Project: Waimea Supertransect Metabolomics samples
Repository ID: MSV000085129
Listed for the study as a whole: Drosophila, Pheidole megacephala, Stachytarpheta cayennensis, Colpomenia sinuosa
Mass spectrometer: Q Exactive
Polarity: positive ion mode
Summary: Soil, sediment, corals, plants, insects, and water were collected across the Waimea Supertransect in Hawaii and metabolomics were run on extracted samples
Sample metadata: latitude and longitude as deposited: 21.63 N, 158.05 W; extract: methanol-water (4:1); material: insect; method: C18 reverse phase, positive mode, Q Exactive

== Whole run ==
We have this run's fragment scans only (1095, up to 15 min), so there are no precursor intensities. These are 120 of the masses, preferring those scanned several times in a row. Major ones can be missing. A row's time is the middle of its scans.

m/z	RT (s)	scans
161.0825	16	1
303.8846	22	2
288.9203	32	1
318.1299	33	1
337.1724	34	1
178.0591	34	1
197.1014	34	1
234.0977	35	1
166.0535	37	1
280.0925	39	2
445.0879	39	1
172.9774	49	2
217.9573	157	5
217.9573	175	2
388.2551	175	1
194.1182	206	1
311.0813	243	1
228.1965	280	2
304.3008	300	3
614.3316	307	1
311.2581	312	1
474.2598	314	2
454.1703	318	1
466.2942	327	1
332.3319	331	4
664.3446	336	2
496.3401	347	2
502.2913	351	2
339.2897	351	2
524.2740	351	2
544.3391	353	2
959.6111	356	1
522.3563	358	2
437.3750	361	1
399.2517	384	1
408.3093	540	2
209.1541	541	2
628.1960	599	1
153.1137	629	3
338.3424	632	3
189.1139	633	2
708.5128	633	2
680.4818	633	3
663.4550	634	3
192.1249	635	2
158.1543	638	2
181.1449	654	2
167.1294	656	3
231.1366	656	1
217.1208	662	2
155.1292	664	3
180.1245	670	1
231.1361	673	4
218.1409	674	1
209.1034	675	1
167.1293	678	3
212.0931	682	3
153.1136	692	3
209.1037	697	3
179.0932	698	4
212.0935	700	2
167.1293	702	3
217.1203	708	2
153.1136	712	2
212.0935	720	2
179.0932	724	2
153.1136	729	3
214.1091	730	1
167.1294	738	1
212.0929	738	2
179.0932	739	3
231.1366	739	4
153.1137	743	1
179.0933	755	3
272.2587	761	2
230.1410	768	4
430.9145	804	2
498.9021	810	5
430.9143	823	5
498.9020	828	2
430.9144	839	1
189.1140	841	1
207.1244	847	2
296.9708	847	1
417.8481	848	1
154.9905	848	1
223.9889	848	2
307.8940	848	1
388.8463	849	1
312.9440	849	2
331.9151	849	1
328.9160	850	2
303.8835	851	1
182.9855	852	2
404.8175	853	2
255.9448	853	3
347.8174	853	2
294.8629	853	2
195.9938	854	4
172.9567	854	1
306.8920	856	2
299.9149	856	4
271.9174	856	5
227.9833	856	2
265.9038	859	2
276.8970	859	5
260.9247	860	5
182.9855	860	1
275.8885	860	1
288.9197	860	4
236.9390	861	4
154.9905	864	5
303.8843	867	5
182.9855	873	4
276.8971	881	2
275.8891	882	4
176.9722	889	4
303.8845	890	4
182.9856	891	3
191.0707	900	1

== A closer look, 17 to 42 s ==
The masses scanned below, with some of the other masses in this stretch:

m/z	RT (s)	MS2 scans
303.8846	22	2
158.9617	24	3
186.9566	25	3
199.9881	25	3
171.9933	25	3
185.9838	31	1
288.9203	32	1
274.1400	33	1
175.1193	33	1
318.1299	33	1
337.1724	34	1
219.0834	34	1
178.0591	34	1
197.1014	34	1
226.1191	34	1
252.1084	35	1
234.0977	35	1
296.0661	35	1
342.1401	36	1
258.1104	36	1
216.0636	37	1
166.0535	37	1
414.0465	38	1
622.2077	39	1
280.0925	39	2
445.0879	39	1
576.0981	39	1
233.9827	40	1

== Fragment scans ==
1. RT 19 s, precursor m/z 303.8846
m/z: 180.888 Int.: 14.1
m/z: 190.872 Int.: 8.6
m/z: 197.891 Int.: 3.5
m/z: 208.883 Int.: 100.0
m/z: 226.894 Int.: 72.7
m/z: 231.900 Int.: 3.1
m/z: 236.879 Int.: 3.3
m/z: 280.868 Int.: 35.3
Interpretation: Reads as inorganic or metal-containing ion.

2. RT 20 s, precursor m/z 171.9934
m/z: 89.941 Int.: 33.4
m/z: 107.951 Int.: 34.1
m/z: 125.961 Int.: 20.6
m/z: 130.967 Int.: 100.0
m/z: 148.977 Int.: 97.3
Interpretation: Reads as inorganic or metal-containing ion.

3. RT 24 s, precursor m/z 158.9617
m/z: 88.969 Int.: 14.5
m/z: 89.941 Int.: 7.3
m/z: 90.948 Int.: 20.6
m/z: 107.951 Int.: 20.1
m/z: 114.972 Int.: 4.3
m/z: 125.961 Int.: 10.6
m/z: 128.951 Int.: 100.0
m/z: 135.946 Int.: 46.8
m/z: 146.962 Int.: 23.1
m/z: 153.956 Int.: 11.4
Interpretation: Reads as salt cluster ion.

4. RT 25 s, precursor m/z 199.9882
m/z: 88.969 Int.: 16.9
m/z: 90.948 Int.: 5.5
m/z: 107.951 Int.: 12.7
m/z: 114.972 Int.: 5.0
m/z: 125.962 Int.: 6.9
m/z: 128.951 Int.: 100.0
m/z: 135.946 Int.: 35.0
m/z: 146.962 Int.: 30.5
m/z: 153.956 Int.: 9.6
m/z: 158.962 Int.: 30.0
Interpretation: Reads as inorganic or metal-containing ion.

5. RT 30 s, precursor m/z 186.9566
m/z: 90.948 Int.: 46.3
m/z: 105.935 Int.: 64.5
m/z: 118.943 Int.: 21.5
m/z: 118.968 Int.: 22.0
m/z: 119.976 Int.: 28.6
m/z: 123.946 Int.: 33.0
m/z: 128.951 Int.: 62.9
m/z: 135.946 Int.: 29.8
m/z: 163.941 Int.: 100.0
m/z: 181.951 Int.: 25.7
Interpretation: Reads as inorganic or metal-containing ion.

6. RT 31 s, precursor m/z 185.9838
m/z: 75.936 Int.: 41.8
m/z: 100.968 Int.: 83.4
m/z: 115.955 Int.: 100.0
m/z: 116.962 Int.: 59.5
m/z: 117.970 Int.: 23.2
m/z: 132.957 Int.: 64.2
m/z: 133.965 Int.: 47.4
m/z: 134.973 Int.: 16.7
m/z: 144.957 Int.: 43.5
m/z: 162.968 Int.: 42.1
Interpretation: Reads as inorganic or metal-containing ion.

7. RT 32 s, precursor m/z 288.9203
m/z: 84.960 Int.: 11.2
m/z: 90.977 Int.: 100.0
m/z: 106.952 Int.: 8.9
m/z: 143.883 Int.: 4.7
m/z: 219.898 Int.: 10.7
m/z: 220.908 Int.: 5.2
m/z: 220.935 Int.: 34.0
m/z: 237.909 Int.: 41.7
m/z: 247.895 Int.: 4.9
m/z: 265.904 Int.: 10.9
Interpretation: Reads as inorganic or metal-containing ion.

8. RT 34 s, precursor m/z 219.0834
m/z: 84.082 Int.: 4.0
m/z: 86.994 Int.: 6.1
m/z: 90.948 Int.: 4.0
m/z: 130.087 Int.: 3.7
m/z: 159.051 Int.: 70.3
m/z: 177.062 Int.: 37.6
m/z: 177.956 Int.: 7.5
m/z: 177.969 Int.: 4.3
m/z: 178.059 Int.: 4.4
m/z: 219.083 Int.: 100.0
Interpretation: Unassigned.

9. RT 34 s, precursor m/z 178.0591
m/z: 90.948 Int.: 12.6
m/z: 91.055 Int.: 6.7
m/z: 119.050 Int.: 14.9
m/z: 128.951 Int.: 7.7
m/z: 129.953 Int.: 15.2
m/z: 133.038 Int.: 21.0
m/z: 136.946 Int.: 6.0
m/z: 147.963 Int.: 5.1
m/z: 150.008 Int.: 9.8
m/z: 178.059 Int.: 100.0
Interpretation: [M+Na]+ of C6H9N3O2, probably histidine, NC(Cc1c[nH]cn1)C(=O)O.

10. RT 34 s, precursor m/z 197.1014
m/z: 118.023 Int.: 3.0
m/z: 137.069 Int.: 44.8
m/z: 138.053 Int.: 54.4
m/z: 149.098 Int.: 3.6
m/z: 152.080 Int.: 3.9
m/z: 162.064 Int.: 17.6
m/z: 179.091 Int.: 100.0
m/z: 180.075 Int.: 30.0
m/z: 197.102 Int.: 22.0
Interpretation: Level 2: Arginine | C6H14N4O2 | [M+Na]+ | N=C(N)NCCCC(N)C(=O)O.
Peak assignments: 137.069 C5H10N2NaO+ loss of CH4N2O; 138.053 C5H9NNaO2+ loss of CH5N3; 179.091 C6H12N4NaO+ loss of H2O; 180.075 C6H11N3NaO2+ loss of NH3; 197.102 C6H14N4NaO2+ (precursor)

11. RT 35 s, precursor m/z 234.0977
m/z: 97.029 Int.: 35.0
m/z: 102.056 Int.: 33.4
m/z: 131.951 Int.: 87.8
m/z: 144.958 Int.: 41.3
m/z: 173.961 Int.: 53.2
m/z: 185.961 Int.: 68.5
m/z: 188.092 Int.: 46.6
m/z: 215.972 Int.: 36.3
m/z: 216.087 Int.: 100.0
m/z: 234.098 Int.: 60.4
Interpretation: Tentative composition C9H16NO6+. Some main peaks are unassigned, so the spectrum may be mixed.

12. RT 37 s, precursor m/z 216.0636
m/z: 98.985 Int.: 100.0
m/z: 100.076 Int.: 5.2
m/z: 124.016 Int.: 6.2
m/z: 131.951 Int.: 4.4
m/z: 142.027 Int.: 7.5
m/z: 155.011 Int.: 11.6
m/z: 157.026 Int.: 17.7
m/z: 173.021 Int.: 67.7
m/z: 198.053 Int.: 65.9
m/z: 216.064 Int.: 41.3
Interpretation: [M+H]+ of C5H14NO6P, probably glycerol-3-phosphoethanolamine, NCCOP(=O)(O)OCC(O)CO.
Peak assignments: 98.985 H4O4P+ loss of C5H11NO2; 100.076 C5H10NO+; 124.016 C2H7NO3P+ loss of C3H8O3; 142.027 C2H9NO4P+ loss of C3H6O2; 155.011 C3H8O5P+ loss of C2H7NO; 157.026 C3H10O5P+ loss of C2H5NO; 173.021 C3H10O6P+ loss of C2H5N; 198.053 C5H13NO5P+ loss of H2O; 216.064 C5H15NO6P+ (precursor)
Structure candidates for C5H14NO6P [M+H]+, most likely first: glycerol-3-phosphoethanolamine, NCCOP(=O)(O)OCC(O)CO (0.90); something else (0.10)

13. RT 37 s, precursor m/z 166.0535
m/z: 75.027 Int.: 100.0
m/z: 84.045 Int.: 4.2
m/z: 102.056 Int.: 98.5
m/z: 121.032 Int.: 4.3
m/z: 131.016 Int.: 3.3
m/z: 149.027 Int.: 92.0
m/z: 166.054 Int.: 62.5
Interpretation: [M+H]+ of C5H11NO3S, probably Methionine sulfoxide, C[S+]([O-])CCC(N)C(=O)O. Class: Carboxylic acids and derivatives.
Peak assignments: 75.027 C3H7S+ loss of C2H5NO3; 84.045 C4H6NO+; 102.056 C4H8NO2+ (*CCC(N)C(=O)O); 121.032 C4H9O2S+ loss of CH3NO; 149.027 C5H9O3S+ loss of NH3; 166.054 C5H12NO3S+ (precursor)
Structure candidates for C5H11NO3S [M+H]+, most likely first: Methionine sulfoxide, C[S+]([O-])CCC(N)C(=O)O (0.87); something else (0.13)

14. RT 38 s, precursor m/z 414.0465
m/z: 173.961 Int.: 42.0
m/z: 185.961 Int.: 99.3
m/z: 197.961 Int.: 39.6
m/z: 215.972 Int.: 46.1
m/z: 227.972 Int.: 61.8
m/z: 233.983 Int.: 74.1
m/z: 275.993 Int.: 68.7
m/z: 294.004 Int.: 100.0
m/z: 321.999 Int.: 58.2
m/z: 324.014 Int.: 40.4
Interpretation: Reads as inorganic or metal-containing ion.

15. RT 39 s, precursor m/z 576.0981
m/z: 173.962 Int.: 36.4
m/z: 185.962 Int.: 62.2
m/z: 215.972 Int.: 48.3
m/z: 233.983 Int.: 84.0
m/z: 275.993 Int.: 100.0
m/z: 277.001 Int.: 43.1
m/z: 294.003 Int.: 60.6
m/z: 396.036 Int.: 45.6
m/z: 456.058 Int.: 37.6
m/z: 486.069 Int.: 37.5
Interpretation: Losses from the precursor: C6H12O6 to 396.036.

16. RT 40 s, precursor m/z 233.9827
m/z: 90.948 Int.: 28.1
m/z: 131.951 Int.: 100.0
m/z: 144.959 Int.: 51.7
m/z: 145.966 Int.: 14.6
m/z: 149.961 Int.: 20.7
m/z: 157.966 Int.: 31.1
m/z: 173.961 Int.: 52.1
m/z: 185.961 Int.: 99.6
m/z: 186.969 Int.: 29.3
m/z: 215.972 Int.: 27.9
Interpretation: Reads as inorganic or metal-containing ion.

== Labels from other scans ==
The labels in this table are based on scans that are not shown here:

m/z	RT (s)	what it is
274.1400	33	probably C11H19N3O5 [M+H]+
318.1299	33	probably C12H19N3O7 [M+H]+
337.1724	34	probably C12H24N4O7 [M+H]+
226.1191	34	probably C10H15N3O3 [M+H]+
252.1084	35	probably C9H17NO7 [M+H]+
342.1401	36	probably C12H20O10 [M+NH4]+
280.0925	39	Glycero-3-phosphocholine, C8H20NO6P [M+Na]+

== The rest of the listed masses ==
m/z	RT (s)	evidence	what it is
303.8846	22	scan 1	probably an inorganic or metal-containing ion
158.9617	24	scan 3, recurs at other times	probably a salt cluster ion (perhaps background, or a peak's tail)
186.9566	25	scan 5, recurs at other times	probably an inorganic or metal-containing ion (perhaps background, or a peak's tail)
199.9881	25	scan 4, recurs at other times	probably an inorganic or metal-containing ion (perhaps background, or a peak's tail)
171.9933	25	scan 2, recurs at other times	probably an inorganic or metal-containing ion (perhaps background, or a peak's tail)
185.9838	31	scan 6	probably an inorganic or metal-containing ion
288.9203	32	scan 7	probably an inorganic or metal-containing ion
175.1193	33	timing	probably [M+H]+ of the molecule that gives 197.1014 (putatively Arginine)
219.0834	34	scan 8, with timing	probably [M+2Na-H]+ of the molecule that gives 197.1014 (putatively Arginine)
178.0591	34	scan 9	likely histidine, C6H9N3O2 [M+Na]+
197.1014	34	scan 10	putatively Arginine, C6H14N4O2 [M+Na]+
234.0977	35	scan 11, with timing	probably [M+H-H2O]+ of the molecule that gives 252.1084 (C9H17NO7)
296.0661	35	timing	probably [M+K]+ of the molecule that gives 280.0925 (Glycero-3-phosphocholine)
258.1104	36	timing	probably [M+H]+ of the molecule that gives 280.0925 (Glycero-3-phosphocholine)
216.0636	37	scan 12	likely glycerol-3-phosphoethanolamine, C5H14NO6P [M+H]+
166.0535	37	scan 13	likely Methionine sulfoxide, C5H11NO3S [M+H]+
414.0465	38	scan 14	probably an inorganic or metal-containing ion
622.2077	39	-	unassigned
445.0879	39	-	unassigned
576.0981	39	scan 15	unassigned
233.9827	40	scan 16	probably an inorganic or metal-containing ion

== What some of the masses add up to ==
- At 34 s, 3 masses probably come from one molecule, putatively Arginine (C6H14N4O2): 197.1014 [M+Na]+, 175.1193 [M+H]+ and 219.0834 [M+2Na-H]+.
- At 35 s, 2 masses probably come from one molecule, C9H17NO7: 252.1084 [M+H]+ and 234.0977 [M+H-H2O]+.
- At 39 s, 3 masses probably come from one molecule, Glycero-3-phosphocholine (C8H20NO6P): 280.0925 [M+Na]+, 258.1104 [M+H]+ and 296.0661 [M+K]+.